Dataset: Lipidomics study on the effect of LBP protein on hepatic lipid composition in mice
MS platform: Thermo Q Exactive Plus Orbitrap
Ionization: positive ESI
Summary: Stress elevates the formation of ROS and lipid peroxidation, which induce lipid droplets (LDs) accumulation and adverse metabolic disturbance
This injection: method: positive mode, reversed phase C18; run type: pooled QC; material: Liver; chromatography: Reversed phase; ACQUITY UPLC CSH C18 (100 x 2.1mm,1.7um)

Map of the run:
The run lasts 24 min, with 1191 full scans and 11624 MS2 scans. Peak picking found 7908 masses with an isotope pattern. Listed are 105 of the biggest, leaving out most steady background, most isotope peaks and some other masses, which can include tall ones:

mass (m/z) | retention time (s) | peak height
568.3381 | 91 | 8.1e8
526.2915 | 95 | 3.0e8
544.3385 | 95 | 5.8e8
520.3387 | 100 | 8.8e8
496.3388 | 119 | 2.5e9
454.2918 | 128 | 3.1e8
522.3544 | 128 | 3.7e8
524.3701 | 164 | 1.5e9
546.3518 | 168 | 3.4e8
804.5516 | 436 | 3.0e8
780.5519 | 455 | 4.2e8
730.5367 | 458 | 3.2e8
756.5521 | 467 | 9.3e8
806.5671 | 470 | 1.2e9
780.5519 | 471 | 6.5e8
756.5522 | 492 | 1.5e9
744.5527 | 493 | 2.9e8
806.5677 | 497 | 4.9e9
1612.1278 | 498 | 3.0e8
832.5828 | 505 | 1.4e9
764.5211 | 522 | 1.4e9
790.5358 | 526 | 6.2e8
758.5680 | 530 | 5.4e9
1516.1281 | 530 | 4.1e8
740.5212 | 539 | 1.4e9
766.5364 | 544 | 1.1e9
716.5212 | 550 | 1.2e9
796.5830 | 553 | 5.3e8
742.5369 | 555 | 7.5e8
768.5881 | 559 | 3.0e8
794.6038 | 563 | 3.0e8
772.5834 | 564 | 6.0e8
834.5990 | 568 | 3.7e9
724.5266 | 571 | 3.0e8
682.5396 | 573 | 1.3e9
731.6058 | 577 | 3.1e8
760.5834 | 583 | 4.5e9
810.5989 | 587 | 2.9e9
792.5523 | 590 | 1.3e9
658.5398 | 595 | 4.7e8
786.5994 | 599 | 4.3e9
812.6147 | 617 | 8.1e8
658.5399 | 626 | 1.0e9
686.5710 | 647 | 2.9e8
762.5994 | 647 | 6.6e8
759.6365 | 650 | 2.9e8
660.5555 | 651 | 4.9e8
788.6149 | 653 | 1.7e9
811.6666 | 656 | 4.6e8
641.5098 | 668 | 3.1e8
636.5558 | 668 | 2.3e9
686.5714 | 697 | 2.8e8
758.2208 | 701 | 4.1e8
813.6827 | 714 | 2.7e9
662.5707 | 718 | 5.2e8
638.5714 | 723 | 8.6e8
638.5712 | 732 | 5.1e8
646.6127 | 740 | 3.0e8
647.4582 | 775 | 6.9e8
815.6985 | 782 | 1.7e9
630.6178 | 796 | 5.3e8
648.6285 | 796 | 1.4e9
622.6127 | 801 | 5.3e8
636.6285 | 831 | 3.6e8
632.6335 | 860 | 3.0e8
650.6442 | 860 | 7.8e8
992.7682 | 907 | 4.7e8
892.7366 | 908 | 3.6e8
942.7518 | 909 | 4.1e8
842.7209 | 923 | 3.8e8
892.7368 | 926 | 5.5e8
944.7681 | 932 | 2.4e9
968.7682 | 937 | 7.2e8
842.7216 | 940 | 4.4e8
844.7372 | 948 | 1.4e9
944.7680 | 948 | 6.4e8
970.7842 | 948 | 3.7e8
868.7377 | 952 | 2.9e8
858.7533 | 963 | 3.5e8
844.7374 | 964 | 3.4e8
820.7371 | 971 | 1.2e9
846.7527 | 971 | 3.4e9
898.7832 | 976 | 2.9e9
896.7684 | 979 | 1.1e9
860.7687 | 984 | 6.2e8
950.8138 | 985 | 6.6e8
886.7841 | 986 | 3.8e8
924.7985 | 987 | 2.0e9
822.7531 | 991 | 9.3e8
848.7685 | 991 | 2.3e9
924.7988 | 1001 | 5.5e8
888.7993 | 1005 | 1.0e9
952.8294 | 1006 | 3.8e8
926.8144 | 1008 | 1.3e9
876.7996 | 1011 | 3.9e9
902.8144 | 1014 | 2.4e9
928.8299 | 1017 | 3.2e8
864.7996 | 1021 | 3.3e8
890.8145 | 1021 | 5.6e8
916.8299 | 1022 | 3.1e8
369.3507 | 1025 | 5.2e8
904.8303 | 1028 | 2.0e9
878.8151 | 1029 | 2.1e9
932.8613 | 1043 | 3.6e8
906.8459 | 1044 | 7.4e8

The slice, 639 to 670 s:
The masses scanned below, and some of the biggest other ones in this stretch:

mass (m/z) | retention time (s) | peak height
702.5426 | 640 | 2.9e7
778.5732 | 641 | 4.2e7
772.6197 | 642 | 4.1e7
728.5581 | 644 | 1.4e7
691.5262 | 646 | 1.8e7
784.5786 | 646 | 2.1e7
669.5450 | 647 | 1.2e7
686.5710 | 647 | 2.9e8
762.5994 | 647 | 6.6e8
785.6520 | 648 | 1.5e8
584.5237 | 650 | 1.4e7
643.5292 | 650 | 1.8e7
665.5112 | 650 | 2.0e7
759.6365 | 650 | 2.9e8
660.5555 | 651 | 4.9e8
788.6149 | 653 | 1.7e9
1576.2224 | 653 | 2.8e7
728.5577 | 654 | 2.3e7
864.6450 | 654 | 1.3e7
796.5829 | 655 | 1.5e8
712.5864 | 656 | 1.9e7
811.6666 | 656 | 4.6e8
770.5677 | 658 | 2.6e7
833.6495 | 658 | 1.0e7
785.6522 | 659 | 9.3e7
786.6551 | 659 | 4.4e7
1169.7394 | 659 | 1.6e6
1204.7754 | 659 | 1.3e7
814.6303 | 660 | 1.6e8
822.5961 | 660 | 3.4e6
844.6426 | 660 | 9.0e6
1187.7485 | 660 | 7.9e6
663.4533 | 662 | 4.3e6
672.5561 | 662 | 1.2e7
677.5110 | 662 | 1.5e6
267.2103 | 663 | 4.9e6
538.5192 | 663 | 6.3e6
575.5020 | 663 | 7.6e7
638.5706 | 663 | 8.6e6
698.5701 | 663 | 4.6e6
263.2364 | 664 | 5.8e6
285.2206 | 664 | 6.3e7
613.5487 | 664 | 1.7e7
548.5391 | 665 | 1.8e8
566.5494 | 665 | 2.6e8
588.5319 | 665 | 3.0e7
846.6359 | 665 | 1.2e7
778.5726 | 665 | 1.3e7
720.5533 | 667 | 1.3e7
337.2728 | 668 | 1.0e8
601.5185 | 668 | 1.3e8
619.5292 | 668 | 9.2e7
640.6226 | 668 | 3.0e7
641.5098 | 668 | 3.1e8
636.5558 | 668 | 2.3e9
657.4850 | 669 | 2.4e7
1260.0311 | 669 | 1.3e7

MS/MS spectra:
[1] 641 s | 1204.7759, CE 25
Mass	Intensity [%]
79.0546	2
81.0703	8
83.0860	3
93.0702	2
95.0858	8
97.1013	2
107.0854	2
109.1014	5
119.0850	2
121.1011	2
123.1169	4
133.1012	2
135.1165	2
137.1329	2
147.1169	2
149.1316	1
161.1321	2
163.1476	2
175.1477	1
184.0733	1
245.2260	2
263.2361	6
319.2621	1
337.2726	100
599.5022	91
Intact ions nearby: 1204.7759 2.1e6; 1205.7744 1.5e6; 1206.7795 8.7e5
Ion formula probably C63H116NO16P2+. This ion alone may not settle the call.

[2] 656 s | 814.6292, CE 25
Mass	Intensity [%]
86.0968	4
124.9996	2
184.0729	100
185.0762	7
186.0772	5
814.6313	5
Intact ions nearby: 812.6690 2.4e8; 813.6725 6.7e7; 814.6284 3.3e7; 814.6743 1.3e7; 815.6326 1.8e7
[M+H]+ of PC 38:2, C46H88NO8P (rule-based lipid annotation).
Assigned peaks:
- 814.6313: C46H89NO8P+ (precursor)
- 186.0772: C8H12NO4+
- 184.0729: C5H15NO4P+

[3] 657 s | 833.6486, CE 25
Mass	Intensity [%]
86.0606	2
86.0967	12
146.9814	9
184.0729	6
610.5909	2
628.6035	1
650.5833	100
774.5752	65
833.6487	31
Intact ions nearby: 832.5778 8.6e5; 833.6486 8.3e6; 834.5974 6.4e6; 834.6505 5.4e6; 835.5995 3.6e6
The ion is C47H91N2NaO6P+.

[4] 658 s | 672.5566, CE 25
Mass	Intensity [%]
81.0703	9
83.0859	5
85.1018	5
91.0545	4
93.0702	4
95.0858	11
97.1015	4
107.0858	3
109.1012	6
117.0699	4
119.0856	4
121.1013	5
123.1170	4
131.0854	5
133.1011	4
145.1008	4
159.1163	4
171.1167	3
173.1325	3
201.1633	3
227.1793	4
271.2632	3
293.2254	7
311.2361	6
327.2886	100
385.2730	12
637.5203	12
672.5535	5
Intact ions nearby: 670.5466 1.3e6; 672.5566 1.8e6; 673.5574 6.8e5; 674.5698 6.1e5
Fragments are those of a diacylglycerol. Mass fits DG 17:0_22:6, C42H70O5, as [M+NH4]+. Double-bond positions are not determined.
Assigned peaks:
- 672.5535: C42H74NO5+ (precursor)
- 637.5203: C42H69O4+ loss of H2O + NH3
- 385.2730: C25H37O3+
- 159.1163: C12H15+
- 133.1011: C10H13+
- 131.0854: C10H11+
- 121.1013: C9H13+
- 109.1012: C8H13+
- 97.1015: C7H13+
- 95.0858: C7H11+
- 91.0545: C7H7+
- 85.1018: C6H13+
- 83.0859: C6H11+
- 81.0703: C6H9+

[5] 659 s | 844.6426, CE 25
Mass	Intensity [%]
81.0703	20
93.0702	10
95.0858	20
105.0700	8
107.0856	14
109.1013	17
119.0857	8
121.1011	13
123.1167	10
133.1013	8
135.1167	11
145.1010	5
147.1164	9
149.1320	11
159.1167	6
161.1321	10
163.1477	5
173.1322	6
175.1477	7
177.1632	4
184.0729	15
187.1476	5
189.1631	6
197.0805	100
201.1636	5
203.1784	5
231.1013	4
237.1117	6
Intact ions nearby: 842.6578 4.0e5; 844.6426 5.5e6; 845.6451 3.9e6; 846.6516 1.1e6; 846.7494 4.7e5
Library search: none. Formula: undetermined. Low-mass fragments fit 173.1322 C13H17+, 161.1321 C12H17+, 159.1167 C12H15+, 145.1010 C11H13+, 135.1167 C10H15+, 133.1013 C10H13+, 123.1167 C9H15+, 121.1011 C9H13+, 119.0857 C9H11+, 109.1013 C8H13+, 107.0856 C8H11+, 105.0700 C8H9+, 95.0858 C7H11+, 93.0702 C7H9+, 81.0703 C6H9+.

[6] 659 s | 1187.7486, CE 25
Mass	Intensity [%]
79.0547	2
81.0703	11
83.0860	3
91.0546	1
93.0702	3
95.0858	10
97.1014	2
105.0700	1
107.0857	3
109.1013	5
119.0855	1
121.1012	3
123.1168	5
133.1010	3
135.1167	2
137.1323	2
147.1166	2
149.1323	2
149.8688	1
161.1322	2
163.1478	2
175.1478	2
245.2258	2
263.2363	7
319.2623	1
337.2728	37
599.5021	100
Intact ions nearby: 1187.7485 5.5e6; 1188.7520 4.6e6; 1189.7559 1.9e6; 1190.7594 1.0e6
Ion formula probably C63H113O16P2+. Some main peaks are unassigned, so the spectrum may be mixed.

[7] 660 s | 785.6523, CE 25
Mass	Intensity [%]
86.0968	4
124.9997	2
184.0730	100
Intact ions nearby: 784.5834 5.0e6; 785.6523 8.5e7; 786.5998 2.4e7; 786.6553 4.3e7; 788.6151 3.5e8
Likely formula C45H89N2O6P ([M+H]+, ion C45H90N2O6P+). (p = 0.92).
Assigned peaks:
- 184.0730: C5H15NO4P+

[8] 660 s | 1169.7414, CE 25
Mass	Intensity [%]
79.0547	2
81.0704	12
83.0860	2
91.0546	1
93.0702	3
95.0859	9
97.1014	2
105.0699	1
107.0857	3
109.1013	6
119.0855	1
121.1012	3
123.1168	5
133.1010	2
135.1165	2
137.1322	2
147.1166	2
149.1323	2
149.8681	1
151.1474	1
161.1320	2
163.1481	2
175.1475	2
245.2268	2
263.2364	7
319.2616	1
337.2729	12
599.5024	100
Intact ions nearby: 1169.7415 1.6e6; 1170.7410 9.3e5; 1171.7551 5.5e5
Ion formula probably C63H111O15P2+. This ion alone may not settle the call. Some main peaks are unassigned, so the spectrum may be mixed.

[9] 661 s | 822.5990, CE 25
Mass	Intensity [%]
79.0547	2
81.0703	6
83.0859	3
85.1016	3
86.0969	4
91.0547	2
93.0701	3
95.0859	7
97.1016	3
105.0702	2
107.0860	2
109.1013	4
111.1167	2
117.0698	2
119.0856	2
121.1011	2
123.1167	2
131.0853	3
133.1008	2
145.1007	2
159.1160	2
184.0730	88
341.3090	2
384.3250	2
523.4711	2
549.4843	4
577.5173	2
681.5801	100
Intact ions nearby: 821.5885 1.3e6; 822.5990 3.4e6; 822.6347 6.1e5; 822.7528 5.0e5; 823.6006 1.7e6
The ion is C45H86NNaO8P+. This ion alone may not settle the call. (p = 0.94).
Assigned peaks:
- 681.5801: C43H78NaO4+ loss of C2H8NO4P
- 95.0859: C7H11+
- 86.0969: C5H12N+
- 81.0703: C6H9+

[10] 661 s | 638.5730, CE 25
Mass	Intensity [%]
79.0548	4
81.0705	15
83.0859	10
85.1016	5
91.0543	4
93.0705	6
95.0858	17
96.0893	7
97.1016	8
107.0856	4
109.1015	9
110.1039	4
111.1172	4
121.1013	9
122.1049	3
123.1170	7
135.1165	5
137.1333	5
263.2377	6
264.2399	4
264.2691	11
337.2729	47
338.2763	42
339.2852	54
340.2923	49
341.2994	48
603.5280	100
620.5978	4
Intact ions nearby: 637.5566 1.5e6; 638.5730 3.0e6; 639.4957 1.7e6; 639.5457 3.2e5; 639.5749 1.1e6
The ion is C39H76NO5+.

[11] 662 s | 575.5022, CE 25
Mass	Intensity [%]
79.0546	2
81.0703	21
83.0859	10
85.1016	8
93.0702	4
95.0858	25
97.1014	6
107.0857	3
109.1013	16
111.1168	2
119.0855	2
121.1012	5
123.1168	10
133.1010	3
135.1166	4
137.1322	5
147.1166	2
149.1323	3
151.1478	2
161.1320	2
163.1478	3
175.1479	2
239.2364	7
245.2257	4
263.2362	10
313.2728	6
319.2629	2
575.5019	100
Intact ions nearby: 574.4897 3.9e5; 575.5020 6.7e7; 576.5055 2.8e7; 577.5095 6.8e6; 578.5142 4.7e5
Likely formula C37H68O5 ([M+H-H2O]+, ion C37H67O4+). (p = 0.95).
Assigned peaks:
- 575.5019: C37H67O4+ (precursor)
- 319.2629: C21H35O2+
- 239.2364: C16H31O+
- 175.1479: C13H19+
- 163.1478: C12H19+
- 161.1320: C12H17+
- 151.1478: C11H19+
- 149.1323: C11H17+
- 147.1166: C11H15+
- 137.1322: C10H17+
- 135.1166: C10H15+
- 133.1010: C10H13+
- 123.1168: C9H15+
- 121.1012: C9H13+
- 119.0855: C9H11+
- 111.1168: C8H15+
- 109.1013: C8H13+
- 107.0857: C8H11+
- 97.1014: C7H13+
- 95.0858: C7H11+
- 93.0702: C7H9+
- 85.1016: C6H13+
- 83.0859: C6H11+
- 81.0703: C6H9+
- 79.0546: C6H7+

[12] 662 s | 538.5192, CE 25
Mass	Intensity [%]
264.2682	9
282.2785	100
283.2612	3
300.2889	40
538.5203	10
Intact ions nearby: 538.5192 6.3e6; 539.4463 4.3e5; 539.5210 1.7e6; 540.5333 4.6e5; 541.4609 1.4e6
The ion is C34H68NO3+.

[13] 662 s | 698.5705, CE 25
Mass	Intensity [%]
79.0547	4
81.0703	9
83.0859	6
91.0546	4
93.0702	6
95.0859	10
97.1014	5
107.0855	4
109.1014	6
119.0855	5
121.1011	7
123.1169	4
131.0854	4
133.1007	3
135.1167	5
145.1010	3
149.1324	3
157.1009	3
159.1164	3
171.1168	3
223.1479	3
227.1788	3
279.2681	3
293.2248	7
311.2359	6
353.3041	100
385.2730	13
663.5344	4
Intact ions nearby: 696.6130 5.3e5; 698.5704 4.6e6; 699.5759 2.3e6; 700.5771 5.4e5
Level 3: DG 19:1_22:6 | C44H72O5 | [M+NH4]+.
Assigned peaks:
- 663.5344: C44H71O4+ loss of H2O + NH3
- 385.2730: C25H37O3+
- 135.1167: C10H15+
- 121.1011: C9H13+
- 119.0855: C9H11+
- 109.1014: C8H13+
- 107.0855: C8H11+
- 97.1014: C7H13+
- 95.0859: C7H11+
- 93.0702: C7H9+
- 83.0859: C6H11+
- 81.0703: C6H9+

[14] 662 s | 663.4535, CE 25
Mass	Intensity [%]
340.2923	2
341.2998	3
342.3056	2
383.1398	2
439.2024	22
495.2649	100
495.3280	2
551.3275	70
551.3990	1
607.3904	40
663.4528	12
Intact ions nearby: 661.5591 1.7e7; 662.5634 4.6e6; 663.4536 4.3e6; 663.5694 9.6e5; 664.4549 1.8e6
Tris(2,4-di-tert-butylphenyl)phosphate, C42H63O4P, [M+H]+, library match (level 2). SMILES CC(C)(C)c1ccc(OP(=O)(Oc2ccc(C(C)(C)C)cc2C(C)(C)C)Oc2ccc(C(C)(C)C)cc2C(C)(C)C)c(C(C)(C)C)c1.
Assigned peaks:
- 663.4528: C42H64O4P+ (precursor)
- 607.3904: C38H56O4P+ loss of C4H8
- 551.3275: C34H48O4P+ loss of C8H16
- 495.2649: C30H40O4P+ loss of C12H24
- 439.2024: C26H32O4P+
- 383.1398: C22H24O4P+

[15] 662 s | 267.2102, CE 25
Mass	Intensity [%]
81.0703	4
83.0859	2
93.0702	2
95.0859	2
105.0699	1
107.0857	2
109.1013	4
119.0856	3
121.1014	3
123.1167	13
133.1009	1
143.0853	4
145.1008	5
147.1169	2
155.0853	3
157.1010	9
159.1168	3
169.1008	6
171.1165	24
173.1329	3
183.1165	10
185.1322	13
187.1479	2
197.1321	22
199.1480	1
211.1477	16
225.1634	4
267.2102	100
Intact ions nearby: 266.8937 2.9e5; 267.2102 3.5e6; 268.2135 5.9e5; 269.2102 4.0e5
The ion is C20H27+. (p = 1.00).
Assigned peaks:
- 267.2102: C20H27+ (precursor)
- 225.1634: C17H21+ loss of C3H6
- 211.1477: C16H19+ loss of C4H8
- 199.1480: C15H19+ loss of C5H8
- 197.1321: C15H17+ loss of C5H10
- 187.1479: C14H19+ loss of C6H8
- 185.1322: C14H17+ loss of C6H10
- 183.1165: C14H15+ loss of C6H12
- 173.1329: C13H17+ loss of C7H10
- 171.1165: C13H15+ loss of C7H12
- 169.1008: C13H13+ loss of C7H14
- 159.1168: C12H15+ loss of C8H12
- 157.1010: C12H13+ loss of C8H14
- 155.0853: C12H11+ loss of C8H16
- 147.1169: C11H15+ loss of C9H12
- 145.1008: C11H13+ loss of C9H14
- 143.0853: C11H11+ loss of C9H16
- 133.1009: C10H13+ loss of C10H14
- 123.1167: C9H15+ loss of C11H12
- 121.1014: C9H13+ loss of C11H14
- 119.0856: C9H11+ loss of C11H16
- 109.1013: C8H13+ loss of C12H14
- 107.0857: C8H11+ loss of C12H16
- 105.0699: C8H9+ loss of C12H18
- 95.0859: C7H11+ loss of C13H16
- 93.0702: C7H9+ loss of C13H18
- 83.0859: C6H11+ loss of C14H16
- 81.0703: C6H9+ loss of C14H18

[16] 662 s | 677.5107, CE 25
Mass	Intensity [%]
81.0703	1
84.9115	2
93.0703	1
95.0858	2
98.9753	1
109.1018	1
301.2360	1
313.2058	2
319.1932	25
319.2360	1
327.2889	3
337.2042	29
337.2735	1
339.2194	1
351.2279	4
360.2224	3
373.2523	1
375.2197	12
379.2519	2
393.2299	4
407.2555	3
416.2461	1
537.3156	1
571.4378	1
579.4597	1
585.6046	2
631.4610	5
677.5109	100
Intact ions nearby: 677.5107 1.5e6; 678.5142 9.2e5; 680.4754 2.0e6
Elutes with scan 4, and together they fit one molecule, C42H70O5, as [M+NH4]+ there and [M+Na]+ here. That would make the ion C42H70NaO5+.

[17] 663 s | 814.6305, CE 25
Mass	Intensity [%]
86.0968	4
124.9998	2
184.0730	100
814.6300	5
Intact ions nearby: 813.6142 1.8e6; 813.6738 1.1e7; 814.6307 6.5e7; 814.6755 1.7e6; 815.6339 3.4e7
Likely formula C46H88NO8P ([M+H]+, ion C46H89NO8P+). (p = 0.96). Likely class: Glycerophospholipids.
Assigned peaks:
- 814.6300: C46H89NO8P+ (precursor)
- 184.0730: C5H15NO4P+
- 86.0968: C5H12N+

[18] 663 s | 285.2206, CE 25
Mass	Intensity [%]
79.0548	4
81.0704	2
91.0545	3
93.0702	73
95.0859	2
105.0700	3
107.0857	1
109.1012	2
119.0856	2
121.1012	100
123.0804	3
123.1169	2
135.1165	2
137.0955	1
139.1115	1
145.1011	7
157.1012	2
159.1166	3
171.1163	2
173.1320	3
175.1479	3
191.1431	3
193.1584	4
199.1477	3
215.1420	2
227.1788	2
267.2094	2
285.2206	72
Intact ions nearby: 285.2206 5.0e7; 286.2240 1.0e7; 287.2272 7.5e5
The ion is C20H29O+. (p = 0.99).
Assigned peaks:
- 285.2206: C20H29O+ (precursor)
- 193.1584: C13H21O+ loss of C7H8
- 145.1011: C11H13+ loss of C9H16O
- 121.1012: C9H13+ loss of C11H16O
- 93.0702: C7H9+ loss of C13H20O
- 79.0548: C6H7+

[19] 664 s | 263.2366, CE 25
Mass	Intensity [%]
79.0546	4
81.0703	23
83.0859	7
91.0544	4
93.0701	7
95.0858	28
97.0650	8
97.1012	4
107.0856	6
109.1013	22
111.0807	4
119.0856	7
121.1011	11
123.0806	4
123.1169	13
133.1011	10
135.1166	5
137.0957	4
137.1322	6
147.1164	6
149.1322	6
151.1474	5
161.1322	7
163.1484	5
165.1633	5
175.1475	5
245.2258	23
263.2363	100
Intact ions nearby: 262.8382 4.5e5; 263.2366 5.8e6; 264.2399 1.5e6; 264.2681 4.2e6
The ion is C18H31O+. May be an in-source fragment. (p = 1.00).
Assigned peaks:
- 263.2363: C18H31O+ (precursor)
- 175.1475: C13H19+ loss of C5H12O
- 165.1633: C12H21+ loss of C6H10O
- 163.1484: C12H19+ loss of C6H12O
- 161.1322: C12H17+ loss of C6H14O
- 149.1322: C11H17+ loss of C7H14O
- 147.1164: C11H15+ loss of C7H16O
- 137.1322: C10H17+ loss of C8H14O
- 137.0957: C9H13O+ loss of C9H18
- 135.1166: C10H15+ loss of C8H16O
- 133.1011: C10H13+ loss of C8H18O
- 123.1169: C9H15+ loss of C9H16O
- 123.0806: C8H11O+ loss of C10H20
- 121.1011: C9H13+ loss of C9H18O
- 119.0856: C9H11+ loss of C9H20O
- 111.0807: C7H11O+ loss of C11H20
- 109.1013: C8H13+ loss of C10H18O
- 107.0856: C8H11+ loss of C10H20O
- 97.1012: C7H13+ loss of C11H18O
- 97.0650: C6H9O+ loss of C12H22
- 95.0858: C7H11+ loss of C11H20O
- 93.0701: C7H9+ loss of C11H22O
- 91.0544: C7H7+ loss of C11H24O
- 83.0859: C6H11+ loss of C12H20O
- 81.0703: C6H9+ loss of C12H22O
- 79.0546: C6H7+ loss of C12H24O

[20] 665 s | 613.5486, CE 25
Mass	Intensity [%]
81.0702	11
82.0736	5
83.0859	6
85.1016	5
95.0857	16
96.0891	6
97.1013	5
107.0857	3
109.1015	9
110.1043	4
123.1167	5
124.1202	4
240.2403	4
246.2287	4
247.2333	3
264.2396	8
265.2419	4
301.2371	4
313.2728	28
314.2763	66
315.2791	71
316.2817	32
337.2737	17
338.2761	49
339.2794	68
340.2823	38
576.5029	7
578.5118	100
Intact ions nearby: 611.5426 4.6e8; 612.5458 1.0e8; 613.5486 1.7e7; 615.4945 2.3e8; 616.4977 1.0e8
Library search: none. Formula: undetermined. Low-mass fragments fit 109.1015 C8H13+, 95.0857 C7H11+, 83.0859 C6H11+, 81.0702 C6H9+.

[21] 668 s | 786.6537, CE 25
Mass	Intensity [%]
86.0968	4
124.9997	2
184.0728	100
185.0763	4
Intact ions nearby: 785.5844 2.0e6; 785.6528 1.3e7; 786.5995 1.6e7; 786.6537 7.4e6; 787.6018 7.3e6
Probably SM 40:2;O2, C45H89N2O6P, as [M+H]+. The selected precursor is its M+1 isotope peak. (p = 0.90) The spectrum may be mixed.

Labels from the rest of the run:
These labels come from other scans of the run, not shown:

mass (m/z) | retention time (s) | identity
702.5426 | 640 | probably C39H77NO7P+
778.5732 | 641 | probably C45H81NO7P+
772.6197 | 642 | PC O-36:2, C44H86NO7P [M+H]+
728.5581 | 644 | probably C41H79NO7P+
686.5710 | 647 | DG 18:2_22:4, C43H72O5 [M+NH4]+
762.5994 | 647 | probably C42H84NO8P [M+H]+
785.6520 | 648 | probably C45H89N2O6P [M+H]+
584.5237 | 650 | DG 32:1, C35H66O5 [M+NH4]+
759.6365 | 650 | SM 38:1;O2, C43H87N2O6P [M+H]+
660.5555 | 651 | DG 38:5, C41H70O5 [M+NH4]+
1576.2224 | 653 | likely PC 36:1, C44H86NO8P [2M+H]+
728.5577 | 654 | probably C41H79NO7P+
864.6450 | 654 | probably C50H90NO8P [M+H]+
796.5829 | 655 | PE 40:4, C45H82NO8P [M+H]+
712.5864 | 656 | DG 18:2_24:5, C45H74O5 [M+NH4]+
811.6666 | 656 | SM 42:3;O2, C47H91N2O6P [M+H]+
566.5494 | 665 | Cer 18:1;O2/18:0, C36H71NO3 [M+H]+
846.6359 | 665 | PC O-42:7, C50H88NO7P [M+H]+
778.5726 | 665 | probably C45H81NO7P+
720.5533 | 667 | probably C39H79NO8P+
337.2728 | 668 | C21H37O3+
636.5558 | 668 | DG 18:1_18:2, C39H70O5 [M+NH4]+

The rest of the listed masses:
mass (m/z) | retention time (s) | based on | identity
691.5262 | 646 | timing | probably [M+Na]+ of the molecule that gives 686.5710 (DG 18:2_22:4)
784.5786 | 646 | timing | probably [M+Na]+ of the molecule that gives 762.5994 (C42H84NO8P)
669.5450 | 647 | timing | probably [M+H]+ of the molecule that gives 686.5710 (DG 18:2_22:4)
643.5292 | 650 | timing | probably [M+H]+ of the molecule that gives 660.5555 (DG 38:5)
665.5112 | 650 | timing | probably [M+Na]+ of the molecule that gives 660.5555 (DG 38:5)
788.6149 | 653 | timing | probably [M+H]+ of the molecule that gives 1576.2224 (likely PC 36:1)
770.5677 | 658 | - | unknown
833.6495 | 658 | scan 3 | probably C47H91N2NaO6P+
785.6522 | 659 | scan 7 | probably C45H89N2O6P [M+H]+
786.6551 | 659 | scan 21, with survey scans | probably an isotope peak of 785.6522
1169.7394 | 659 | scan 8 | tentatively C63H111O15P2+ (the spectrum may be mixed)
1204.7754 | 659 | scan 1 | tentatively C63H116NO16P2+
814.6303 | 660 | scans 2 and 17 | PC 38:2, C46H88NO8P [M+H]+
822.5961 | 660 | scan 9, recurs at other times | probably C45H86NNaO8P+ (perhaps background, or a peak's tail)
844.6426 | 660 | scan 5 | unknown
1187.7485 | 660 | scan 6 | tentatively C63H113O16P2+ (the spectrum may be mixed)
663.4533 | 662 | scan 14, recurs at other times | putatively Tris(2,4-di-tert-butylphenyl)phosphate, C42H63O4P [M+H]+, usually a lab contaminant (perhaps background, or a peak's tail)
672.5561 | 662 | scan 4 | DG 17:0_22:6, C42H70O5 [M+NH4]+
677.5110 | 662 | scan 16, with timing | probably [M+Na]+ of the molecule that gives 672.5561 (DG 17:0_22:6)
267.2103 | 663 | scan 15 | C20H27+
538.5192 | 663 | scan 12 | probably C34H68NO3+
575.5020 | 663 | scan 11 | probably C37H68O5 [M+H-H2O]+
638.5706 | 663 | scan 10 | probably C39H76NO5+
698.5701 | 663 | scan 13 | DG 19:1_22:6, C44H72O5 [M+NH4]+
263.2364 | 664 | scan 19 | C18H31O+
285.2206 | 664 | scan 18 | C20H29O+
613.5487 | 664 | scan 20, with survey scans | probably an isotope peak of 610.5399
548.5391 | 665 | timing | probably [M+H-H2O]+ of the molecule that gives 566.5494 (Cer 18:1;O2/18:0)
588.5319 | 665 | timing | probably [M+Na]+ of the molecule that gives 566.5494 (Cer 18:1;O2/18:0)
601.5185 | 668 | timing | probably [M+H-H2O]+ of the molecule that gives 636.5558 (DG 18:1_18:2)
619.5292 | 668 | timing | probably [M+H]+ of the molecule that gives 636.5558 (DG 18:1_18:2)
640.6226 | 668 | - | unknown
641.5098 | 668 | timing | probably [M+Na]+ of the molecule that gives 636.5558 (DG 18:1_18:2)
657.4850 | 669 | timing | probably [M+K]+ of the molecule that gives 636.5558 (DG 18:1_18:2)
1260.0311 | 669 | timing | probably [2M+Na]+ of the molecule that gives 636.5558 (DG 18:1_18:2)

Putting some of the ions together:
- At 647 s, 3 masses probably come from one molecule, DG 18:2_22:4 (C43H72O5): 686.5710 [M+NH4]+, 669.5450 [M+H]+ and 691.5262 [M+Na]+.
- At 647 s, 2 masses probably come from one molecule, C42H84NO8P: 762.5994 [M+H]+ and 784.5786 [M+Na]+.
- At 651 s, 3 masses probably come from one molecule, DG 38:5 (C41H70O5): 660.5555 [M+NH4]+, 643.5292 [M+H]+ and 665.5112 [M+Na]+.
- At 653 s, 2 masses probably come from one molecule, likely PC 36:1 (C44H86NO8P): 1576.2224 [2M+H]+ and 788.6149 [M+H]+.
- At 662 s, 2 masses probably come from one molecule, DG 17:0_22:6 (C42H70O5): 672.5561 [M+NH4]+ and 677.5110 [M+Na]+.
- At 665 s, 3 masses probably come from one molecule, Cer 18:1;O2/18:0 (C36H71NO3): 566.5494 [M+H]+, 588.5319 [M+Na]+ and 548.5391 [M+H-H2O]+.
- At 668 s, 6 masses probably come from one molecule, DG 18:1_18:2 (C39H70O5): 636.5558 [M+NH4]+, 619.5292 [M+H]+, 641.5098 [M+Na]+, 657.4850 [M+K]+, 601.5185 [M+H-H2O]+ and 1260.0311 [2M+Na]+.